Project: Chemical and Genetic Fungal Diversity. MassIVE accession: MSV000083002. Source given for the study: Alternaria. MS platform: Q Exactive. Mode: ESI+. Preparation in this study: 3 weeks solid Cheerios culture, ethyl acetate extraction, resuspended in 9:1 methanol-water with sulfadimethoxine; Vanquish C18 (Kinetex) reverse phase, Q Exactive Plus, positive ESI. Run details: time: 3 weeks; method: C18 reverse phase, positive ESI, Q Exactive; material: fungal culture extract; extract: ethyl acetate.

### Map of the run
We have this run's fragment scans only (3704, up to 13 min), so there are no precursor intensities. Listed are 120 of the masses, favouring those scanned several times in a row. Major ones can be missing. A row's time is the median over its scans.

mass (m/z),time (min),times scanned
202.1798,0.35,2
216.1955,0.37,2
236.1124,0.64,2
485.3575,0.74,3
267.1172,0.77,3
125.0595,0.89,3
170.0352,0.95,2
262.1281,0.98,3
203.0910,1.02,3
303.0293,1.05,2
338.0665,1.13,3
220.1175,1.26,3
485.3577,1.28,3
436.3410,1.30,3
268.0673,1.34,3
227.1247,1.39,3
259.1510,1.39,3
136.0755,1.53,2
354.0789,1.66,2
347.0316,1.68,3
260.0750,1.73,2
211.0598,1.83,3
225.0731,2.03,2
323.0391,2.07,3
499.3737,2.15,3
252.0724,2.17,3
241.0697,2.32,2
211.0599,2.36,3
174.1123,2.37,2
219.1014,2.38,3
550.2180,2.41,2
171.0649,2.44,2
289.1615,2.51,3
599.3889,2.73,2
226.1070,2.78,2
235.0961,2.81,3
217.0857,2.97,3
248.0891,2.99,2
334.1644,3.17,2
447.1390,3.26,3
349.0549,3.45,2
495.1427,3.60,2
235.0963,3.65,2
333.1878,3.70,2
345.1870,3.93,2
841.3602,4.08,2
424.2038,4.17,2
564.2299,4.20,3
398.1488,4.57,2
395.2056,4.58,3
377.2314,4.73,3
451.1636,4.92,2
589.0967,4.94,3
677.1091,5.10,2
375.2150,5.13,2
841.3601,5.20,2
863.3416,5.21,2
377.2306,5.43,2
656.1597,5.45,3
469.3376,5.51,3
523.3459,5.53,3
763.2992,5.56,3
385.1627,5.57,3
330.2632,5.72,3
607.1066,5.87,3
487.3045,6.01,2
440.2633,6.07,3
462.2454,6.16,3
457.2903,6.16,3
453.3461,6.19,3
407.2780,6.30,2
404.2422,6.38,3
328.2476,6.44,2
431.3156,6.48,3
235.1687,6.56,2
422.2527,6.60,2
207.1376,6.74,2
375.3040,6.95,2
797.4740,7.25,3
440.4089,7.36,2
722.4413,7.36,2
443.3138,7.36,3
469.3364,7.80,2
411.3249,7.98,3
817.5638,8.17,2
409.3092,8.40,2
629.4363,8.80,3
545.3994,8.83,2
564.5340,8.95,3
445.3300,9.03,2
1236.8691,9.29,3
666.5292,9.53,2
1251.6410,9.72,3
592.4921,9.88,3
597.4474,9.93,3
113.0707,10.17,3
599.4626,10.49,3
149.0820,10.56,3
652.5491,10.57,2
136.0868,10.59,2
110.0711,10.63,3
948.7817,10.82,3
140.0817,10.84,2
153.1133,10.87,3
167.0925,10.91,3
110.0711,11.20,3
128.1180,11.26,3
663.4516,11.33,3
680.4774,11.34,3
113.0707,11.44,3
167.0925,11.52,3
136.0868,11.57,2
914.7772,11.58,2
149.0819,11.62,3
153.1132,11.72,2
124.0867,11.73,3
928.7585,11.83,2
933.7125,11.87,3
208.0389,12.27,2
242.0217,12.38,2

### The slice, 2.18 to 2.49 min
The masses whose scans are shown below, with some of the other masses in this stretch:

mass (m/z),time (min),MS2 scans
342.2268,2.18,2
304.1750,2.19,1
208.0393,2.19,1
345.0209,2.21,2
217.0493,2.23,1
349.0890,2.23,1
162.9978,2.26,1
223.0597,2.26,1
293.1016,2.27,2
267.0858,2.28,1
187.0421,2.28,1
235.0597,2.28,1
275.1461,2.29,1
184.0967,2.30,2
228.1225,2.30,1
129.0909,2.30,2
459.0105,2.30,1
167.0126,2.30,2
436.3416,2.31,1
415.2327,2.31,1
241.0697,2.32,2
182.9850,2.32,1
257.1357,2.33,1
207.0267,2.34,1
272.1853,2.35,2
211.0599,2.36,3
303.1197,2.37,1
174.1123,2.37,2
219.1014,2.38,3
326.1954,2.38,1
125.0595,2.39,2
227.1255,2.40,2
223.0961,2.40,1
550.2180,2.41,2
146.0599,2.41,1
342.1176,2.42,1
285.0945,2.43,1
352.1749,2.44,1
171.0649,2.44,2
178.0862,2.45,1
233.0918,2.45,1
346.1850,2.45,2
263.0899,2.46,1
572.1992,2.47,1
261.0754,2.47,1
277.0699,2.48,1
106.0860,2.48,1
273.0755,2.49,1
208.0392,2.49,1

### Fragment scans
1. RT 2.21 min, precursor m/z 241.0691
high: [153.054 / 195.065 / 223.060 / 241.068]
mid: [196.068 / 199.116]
Losses from the precursor: H2O to 223.060, CH2O2 to 195.065. Fragments with one fitting formula: 153.054 C8H9O3+. No formula scored well. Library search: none.

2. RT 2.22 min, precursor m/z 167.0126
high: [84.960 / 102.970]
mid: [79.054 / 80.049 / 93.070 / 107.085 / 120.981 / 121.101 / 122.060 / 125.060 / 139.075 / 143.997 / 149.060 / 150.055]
Reads as inorganic or metal-containing ion.

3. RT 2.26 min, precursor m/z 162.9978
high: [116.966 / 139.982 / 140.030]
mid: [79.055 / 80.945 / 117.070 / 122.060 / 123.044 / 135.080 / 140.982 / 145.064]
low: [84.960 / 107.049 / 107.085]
Reads as inorganic or metal-containing ion. This scan alone may not settle the call.

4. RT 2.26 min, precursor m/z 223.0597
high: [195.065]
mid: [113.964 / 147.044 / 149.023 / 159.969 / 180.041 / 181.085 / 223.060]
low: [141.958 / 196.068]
Ion C11H11O5+, likely [M+H]+ of C11H10O5; structure open.
Structure candidates for C11H10O5 [M+H]+, most likely first:
- CC1COOC(=O)c2ccc(cc2)C(=O)O1: 14%
- 6,7-dimethoxy-1-oxo-3H-2-benzofuran-4-carbaldehyde, COc1cc(C=O)c2c(c1OC)C(=O)OC2: 5%
- 6,7-dimethoxyisochromene-1,4-dione, COc1cc2c(cc1OC)C(=O)OCC2=O: 4%
- other: 77%
Annotated peaks:
- m/z 223.060 C11H11O5+ precursor
- m/z 195.065 C10H11O4+ (CO lost)
- m/z 149.023 C8H5O3+ (C3H6O2 lost)
- m/z 147.044 C9H7O2+ (C2H4O3 lost)

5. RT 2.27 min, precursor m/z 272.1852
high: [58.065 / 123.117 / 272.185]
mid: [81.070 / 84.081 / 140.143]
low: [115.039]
Ion C14H26NO4+, likely [M+H]+ of C14H25NO4; structure open. Likely class: Fatty Acyls.
Structure candidates for C14H25NO4 [M+H]+, most likely first:
- COC(=O)CCC(=O)OC1CC(C)(C)NC(C)(C)C1: 25%
- CC1(C)CC(OC(=O)CCCC(=O)O)CC(C)(C)N1: 23%
- CC(CC(=O)OC1CC(C)(C)NC(C)(C)C1)C(=O)O: 4%
- other: 48%
Annotated peaks:
- m/z 272.185 C14H26NO4+ precursor
- m/z 140.143 C9H18N+
- m/z 123.117 C9H15+
- m/z 115.039 C5H7O3+
- m/z 84.081 C5H10N+
- m/z 81.070 C6H9+
- m/z 58.065 C3H8N+

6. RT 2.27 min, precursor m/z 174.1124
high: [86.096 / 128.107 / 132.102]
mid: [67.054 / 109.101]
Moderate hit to N-acetyl-l-leucine, CC(=O)NC(CC(C)C)C(=O)O; C8H15NO3 as [M+H]+. The formula is firmer than the structure. The isomer N-Acetyl-D-allo-isoleucine (CCC(C)C(NC(C)=O)C(=O)O) fits about as well. Compound class: Carboxylic acids and derivatives.
Annotated peaks:
- m/z 132.102 C6H14NO2+ (C2H2O lost)
- m/z 128.107 C7H14NO+ (CH2O2 lost)
- m/z 86.096 C5H12N+ (C3H4O3 lost)

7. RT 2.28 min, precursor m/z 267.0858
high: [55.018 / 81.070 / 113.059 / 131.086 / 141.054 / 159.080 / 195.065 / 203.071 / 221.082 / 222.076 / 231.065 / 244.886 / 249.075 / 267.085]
Composition C13H15O6+; not identified further.
Annotated peaks:
- m/z 267.085 C13H15O6+ precursor
- m/z 249.075 C13H13O5+ (H2O lost)
- m/z 231.065 C13H11O4+ (2 H2O lost)
- m/z 195.065 C10H11O4+ (C3H4O2 lost)
- m/z 159.080 C11H11O+
- m/z 141.054 C7H9O3+
- m/z 131.086 C10H11+
- m/z 113.059 C6H9O2+
- m/z 81.070 C6H9+
- m/z 55.018 C3H3O+

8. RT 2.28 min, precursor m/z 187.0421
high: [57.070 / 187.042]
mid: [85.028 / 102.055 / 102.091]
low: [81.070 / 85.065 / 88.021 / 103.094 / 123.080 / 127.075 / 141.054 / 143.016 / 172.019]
Fragments with one fitting formula: 141.054 C7H9O3+, 127.075 C7H11O2+, 123.080 C8H11O+, 85.065 C5H9O+, 85.028 C4H5O2+, 81.070 C6H9+, 57.070 C4H9+. No formula scored well. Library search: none.

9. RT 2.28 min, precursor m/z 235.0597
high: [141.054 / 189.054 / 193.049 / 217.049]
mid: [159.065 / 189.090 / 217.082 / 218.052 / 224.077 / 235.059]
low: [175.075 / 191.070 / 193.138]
Composition C12H11O5+; not identified further.
Annotated peaks:
- m/z 235.059 C12H11O5+ precursor
- m/z 217.049 C12H9O4+ (H2O lost)
- m/z 193.049 C10H9O4+ (C2H2O lost)
- m/z 191.070 C11H11O3+ (CO2 lost)
- m/z 189.054 C11H9O3+ (CH2O2 lost)

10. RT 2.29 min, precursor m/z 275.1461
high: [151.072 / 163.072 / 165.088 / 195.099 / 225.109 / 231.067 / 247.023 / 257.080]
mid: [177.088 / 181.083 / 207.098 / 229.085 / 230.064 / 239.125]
Ion formula probably C9H19N6O4+.
Structure candidates for C9H18N6O4 [M+H]+, most likely first:
- COCN(CO)c1nc(N)nc(N(CO)COC)n1 (in silico): 9%
- COCN(COC)c1nc(N)nc(N(CO)CO)n1: 7%
- COCNc1nc(NCOC)nc(N(CO)CO)n1: 4%
- other: 80%
Annotated peaks:
- m/z 239.125 C9H15N6O2+ (2 H2O lost)
- m/z 225.109 C8H13N6O2+
- m/z 207.098 C8H11N6O+
- m/z 195.099 C7H11N6O+
- m/z 181.083 C6H9N6O+
- m/z 177.088 C7H9N6+
- m/z 165.088 C6H9N6+
- m/z 163.072 C6H7N6+

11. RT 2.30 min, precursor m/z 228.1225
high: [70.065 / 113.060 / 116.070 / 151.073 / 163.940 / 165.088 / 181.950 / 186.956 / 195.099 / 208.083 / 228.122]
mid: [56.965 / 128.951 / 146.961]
Composition C11H18NO4+; not identified further. Much of the strong signal is not assigned to this ion.

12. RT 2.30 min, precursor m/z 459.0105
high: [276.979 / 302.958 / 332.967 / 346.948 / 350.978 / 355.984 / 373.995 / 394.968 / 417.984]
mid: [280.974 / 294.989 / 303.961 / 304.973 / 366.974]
Reads as inorganic or metal-containing ion.

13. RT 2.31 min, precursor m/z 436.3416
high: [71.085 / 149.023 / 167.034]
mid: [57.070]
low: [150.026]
Ion C26H46NO4+, likely [M+NH4]+ of C26H42O4; structure open. Likely class: Benzene and substituted derivatives.
Structure candidates for C26H42O4 [M+NH4]+, most likely first:
- Dinonyl phthalate, CCCCCCCCCOC(=O)c1ccccc1C(=O)OCCCCCCCCC: 11%
- Octyl decyl phthalate, CCCCCCCCCCOC(=O)c1ccccc1C(=O)OCCCCCCCC: 5%
- 1-O-heptyl 2-O-undecyl benzene-1,2-dicarboxylate, CCCCCCCCCCCOC(=O)c1ccccc1C(=O)OCCCCCCC: 4%
- bis(2-ethylheptyl) benzene-1,2-dicarboxylate, CCCCCC(CC)COC(=O)c1ccccc1C(=O)OCC(CC)CCCCC: 3%
- other: 77%
Annotated peaks:
- m/z 167.034 C8H7O4+
- m/z 149.023 C8H5O3+
- m/z 71.085 C5H11+
- m/z 57.070 C4H9+

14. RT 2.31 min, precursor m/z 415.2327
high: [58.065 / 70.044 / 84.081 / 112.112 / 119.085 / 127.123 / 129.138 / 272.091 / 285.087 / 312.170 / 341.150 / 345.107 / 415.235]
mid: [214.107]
Ion C22H31N4O4+, likely [M+H]+ of C22H30N4O4; structure open.
Annotated peaks:
- m/z 415.235 C22H31N4O4+ precursor
- m/z 341.150 C19H21N2O4+ (C3H10N2 lost)
- m/z 312.170 C18H22N3O2+
- m/z 285.087 C15H13N2O4+
- m/z 272.091 C15H14NO4+
- m/z 214.107 C10H16NO4+
- m/z 129.138 C7H17N2+
- m/z 127.123 C7H15N2+
- m/z 119.085 C9H11+
- m/z 112.112 C7H14N+
- m/z 84.081 C5H10N+
- m/z 58.065 C3H8N+

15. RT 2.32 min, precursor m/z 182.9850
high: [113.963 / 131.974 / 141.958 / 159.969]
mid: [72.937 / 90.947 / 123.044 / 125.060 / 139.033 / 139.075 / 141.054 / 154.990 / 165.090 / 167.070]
Reads as iron adduct ion (FeC5H7N2O2+). This scan alone may not settle the call.

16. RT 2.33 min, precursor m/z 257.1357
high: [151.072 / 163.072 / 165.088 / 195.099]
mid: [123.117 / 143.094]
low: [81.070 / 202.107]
No formula scored well. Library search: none.

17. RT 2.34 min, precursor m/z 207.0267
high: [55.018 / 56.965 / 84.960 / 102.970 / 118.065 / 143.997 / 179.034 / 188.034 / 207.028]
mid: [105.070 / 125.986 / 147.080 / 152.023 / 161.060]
Fragments with one fitting formula: 55.018 C3H3O+. No formula scored well. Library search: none.

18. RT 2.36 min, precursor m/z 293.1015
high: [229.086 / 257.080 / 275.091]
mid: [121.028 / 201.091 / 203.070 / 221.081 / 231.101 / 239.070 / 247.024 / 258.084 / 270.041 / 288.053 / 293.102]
Formula C15H16O6, ion [M+H]+. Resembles Altenuene (COc1cc(O)c2c(c1)C1=CC(O)C(O)CC1(C)OC2=O) but not peak for peak; possibly an isomer. Belongs to Organoheterocyclic compounds / Benzopyrans.
Annotated peaks:
- m/z 293.102 C15H17O6+ precursor
- m/z 275.091 C15H15O5+ (H2O lost)
- m/z 257.080 C15H13O4+ (2 H2O lost)
- m/z 239.070 C15H11O3+ (3 H2O lost)
- m/z 231.101 C14H15O3+ (CH2O3 lost)
- m/z 229.086 C14H13O3+ (CH2O2 + H2O lost)

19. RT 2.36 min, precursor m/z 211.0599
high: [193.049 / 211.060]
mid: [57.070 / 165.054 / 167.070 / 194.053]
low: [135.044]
Ion C10H11O5+, likely [M+H]+ of C10H10O5; structure open.
Annotated peaks:
- m/z 211.060 C10H11O5+ precursor
- m/z 193.049 C10H9O4+ (H2O lost)
- m/z 167.070 C9H11O3+ (CO2 lost)
- m/z 165.054 C9H9O3+ (CH2O2 lost)
- m/z 135.044 C8H7O2+ (C2H4O3 lost)

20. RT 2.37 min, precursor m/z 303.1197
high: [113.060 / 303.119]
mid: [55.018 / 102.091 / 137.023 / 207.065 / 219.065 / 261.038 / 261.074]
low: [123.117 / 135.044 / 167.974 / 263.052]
Ion C15H20NaO5+, likely [M+Na]+ of C15H20O5; structure open.
Annotated peaks:
- m/z 303.119 C15H20NaO5+ precursor
- m/z 219.065 C12H11O4+
- m/z 207.065 C11H11O4+ (C4H9NaO lost)
- m/z 137.023 C7H5O3+
- m/z 135.044 C8H7O2+
- m/z 123.117 C9H15+
- m/z 113.060 C6H9O2+
- m/z 55.018 C3H3O+

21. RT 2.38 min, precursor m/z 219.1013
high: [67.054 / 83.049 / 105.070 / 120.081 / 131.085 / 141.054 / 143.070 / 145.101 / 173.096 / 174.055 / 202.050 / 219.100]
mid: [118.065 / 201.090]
Losses from the precursor: H2O to 201.090, CH2O2 to 173.096, C2H2O3 to 145.101, C6H6 to 141.054. Fragments with one fitting formula: 145.101 C11H13+, 141.054 C7H9O3+, 131.085 C10H11+, 105.070 C8H9+, 83.049 C5H7O+, 67.054 C5H7+. No formula scored well. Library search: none.

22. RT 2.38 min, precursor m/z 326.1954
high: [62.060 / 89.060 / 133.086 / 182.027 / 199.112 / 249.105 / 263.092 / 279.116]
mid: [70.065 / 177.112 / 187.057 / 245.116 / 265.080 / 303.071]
Ion formula probably C17H28NO5+.
Annotated peaks:
- m/z 245.116 C15H17O3+
- m/z 199.112 C14H15O+
- m/z 70.065 C4H8N+
- m/z 62.060 C2H8NO+

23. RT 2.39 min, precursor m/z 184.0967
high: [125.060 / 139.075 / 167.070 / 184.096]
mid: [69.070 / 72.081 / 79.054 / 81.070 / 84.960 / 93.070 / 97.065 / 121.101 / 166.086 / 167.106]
Ion C9H14NO3+, likely [M+H]+ of C9H13NO3; structure open.
Structure candidates for C9H13NO3 [M+H]+, most likely first:
- 3-Aipta, CC(=O)C1=C(O)C(C(C)C)NC1=O: 19%
- other: 81%
Annotated peaks:
- m/z 184.096 C9H14NO3+ precursor
- m/z 167.070 C9H11O3+ (NH3 lost)
- m/z 166.086 C9H12NO2+ (H2O lost)
- m/z 139.075 C8H11O2+ (CH3NO lost)
- m/z 125.060 C7H9O2+ (C2H5NO lost)
- m/z 97.065 C6H9O+ (C3H5NO2 lost)
- m/z 93.070 C7H9+ (C2H5NO3 lost)
- m/z 81.070 C6H9+
- m/z 79.054 C6H7+
- m/z 72.081 C4H10N+
- m/z 69.070 C5H9+

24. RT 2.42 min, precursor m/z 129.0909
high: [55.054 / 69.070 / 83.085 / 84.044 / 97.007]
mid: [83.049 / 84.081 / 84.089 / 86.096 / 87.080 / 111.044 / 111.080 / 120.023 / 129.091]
Ion C7H13O2+, likely [M+H]+ of C7H12O2; structure open.
Annotated peaks:
- m/z 129.091 C7H13O2+ precursor
- m/z 111.080 C7H11O+ (H2O lost)
- m/z 87.080 C5H11O+ (C2H2O lost)
- m/z 83.085 C6H11+ (CH2O2 lost)
- m/z 83.049 C5H7O+ (C2H6O lost)
- m/z 69.070 C5H9+ (C2H4O2 lost)
- m/z 55.054 C4H7+ (C3H6O2 lost)

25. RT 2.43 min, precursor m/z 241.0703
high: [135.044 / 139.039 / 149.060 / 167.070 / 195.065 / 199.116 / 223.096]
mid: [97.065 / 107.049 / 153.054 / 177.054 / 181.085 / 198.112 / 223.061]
Ion C11H13O6+, likely [M+H]+ of C11H12O6; structure open.
Annotated peaks:
- m/z 195.065 C10H11O4+ (CH2O2 lost)
- m/z 177.054 C10H9O3+ (CH2O2 + H2O lost)
- m/z 167.070 C9H11O3+ (C2H2O3 lost)
- m/z 153.054 C8H9O3+ (C3H4O3 lost)
- m/z 149.060 C9H9O2+ (C2H4O4 lost)
- m/z 139.039 C7H7O3+
- m/z 135.044 C8H7O2+
- m/z 107.049 C7H7O+
- m/z 97.065 C6H9O+

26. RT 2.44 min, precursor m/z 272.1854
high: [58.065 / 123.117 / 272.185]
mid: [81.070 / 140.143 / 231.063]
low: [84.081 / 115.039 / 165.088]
Ion C14H26NO4+, likely [M+H]+ of C14H25NO4; structure open. Likely class: Fatty Acyls.
Structure candidates for C14H25NO4 [M+H]+, most likely first:
- COC(=O)CCC(=O)OC1CC(C)(C)NC(C)(C)C1: 25%
- CC1(C)CC(OC(=O)CCCC(=O)O)CC(C)(C)N1: 23%
- CC(CC(=O)OC1CC(C)(C)NC(C)(C)C1)C(=O)O: 4%
- other: 48%
Annotated peaks:
- m/z 272.185 C14H26NO4+ precursor
- m/z 140.143 C9H18N+
- m/z 123.117 C9H15+
- m/z 115.039 C5H7O3+
- m/z 84.081 C5H10N+
- m/z 81.070 C6H9+
- m/z 58.065 C3H8N+

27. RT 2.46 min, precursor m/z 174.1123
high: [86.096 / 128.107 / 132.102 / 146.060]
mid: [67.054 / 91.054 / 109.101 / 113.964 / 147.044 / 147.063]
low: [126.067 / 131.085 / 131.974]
Ion C8H16NO3+, likely [M+H]+ of C8H15NO3; structure open. Likely class: Carboxylic acids and derivatives.
Structure candidates for C8H15NO3 [M+H]+, most likely first:
- N-acetyl-l-leucine, CC(=O)NC(CC(C)C)C(=O)O: 37%
- N-acetyl-d-norleucine, CCCCC(NC(C)=O)C(=O)O: 7%
- N-Acetyl-allo-isoleucine, CCC(C)C(NC(C)=O)C(=O)O: 4%
- other: 52%
Annotated peaks:
- m/z 132.102 C6H14NO2+ (C2H2O lost)
- m/z 128.107 C7H14NO+ (CH2O2 lost)
- m/z 91.054 C7H7+
- m/z 86.096 C5H12N+ (C3H4O3 lost)
- m/z 67.054 C5H7+

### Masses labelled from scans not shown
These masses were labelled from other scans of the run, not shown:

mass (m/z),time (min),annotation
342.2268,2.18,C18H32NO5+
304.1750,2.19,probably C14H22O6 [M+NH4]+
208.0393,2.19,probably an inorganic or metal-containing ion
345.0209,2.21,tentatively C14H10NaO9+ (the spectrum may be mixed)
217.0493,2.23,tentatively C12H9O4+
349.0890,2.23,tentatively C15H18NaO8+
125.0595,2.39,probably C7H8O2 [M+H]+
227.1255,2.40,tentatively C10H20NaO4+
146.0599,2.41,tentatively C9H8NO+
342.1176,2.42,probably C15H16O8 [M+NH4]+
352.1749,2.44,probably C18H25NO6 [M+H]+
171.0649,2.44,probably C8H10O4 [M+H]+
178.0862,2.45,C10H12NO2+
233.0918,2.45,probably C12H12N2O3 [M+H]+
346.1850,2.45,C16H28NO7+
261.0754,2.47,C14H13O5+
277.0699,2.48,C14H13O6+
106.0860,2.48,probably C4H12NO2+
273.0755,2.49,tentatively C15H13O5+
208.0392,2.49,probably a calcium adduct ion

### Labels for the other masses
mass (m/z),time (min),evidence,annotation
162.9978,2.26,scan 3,probably an inorganic or metal-containing ion
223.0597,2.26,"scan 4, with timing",probably [M+H-H2O]+ of the molecule that gives 241.0697 (C11H12O6)
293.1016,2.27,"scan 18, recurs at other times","tentatively Altenuene or an isomer, C15H16O6 [M+H]+ (perhaps background, or a peak's tail)"
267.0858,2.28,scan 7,C13H15O6+
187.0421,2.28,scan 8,not assigned
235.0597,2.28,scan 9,C12H11O5+
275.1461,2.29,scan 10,tentatively C9H19N6O4+
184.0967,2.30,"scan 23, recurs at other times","probably C9H13NO3 [M+H]+ (perhaps background, or a peak's tail)"
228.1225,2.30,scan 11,probably C11H18NO4+ (the spectrum may be mixed)
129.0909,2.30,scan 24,probably C7H12O2 [M+H]+
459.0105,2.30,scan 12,probably an inorganic or metal-containing ion
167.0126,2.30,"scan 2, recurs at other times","probably an inorganic or metal-containing ion (perhaps background, or a peak's tail)"
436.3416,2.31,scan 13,probably C26H42O4 [M+NH4]+
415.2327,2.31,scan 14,probably C22H30N4O4 [M+H]+
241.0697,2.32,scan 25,probably C11H12O6 [M+H]+
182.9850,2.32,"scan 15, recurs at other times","probably an iron adduct ion (perhaps background, or a peak's tail)"
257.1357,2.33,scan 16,not assigned
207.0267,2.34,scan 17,not assigned
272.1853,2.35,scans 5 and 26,probably C14H25NO4 [M+H]+
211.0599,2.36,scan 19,probably C10H10O5 [M+H]+
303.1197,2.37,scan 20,probably C15H20O5 [M+Na]+
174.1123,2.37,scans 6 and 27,"tentatively N-acetyl-l-leucine or an isomer, C8H15NO3 [M+H]+"
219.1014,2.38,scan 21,not assigned
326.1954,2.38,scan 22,tentatively C17H28NO5+
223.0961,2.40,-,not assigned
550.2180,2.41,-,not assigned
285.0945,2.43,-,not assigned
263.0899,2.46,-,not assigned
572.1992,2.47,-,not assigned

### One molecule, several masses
- At 2.32 min, 2 masses probably come from one molecule, C11H12O6: 241.0697 [M+H]+ and 223.0597 [M+H-H2O]+.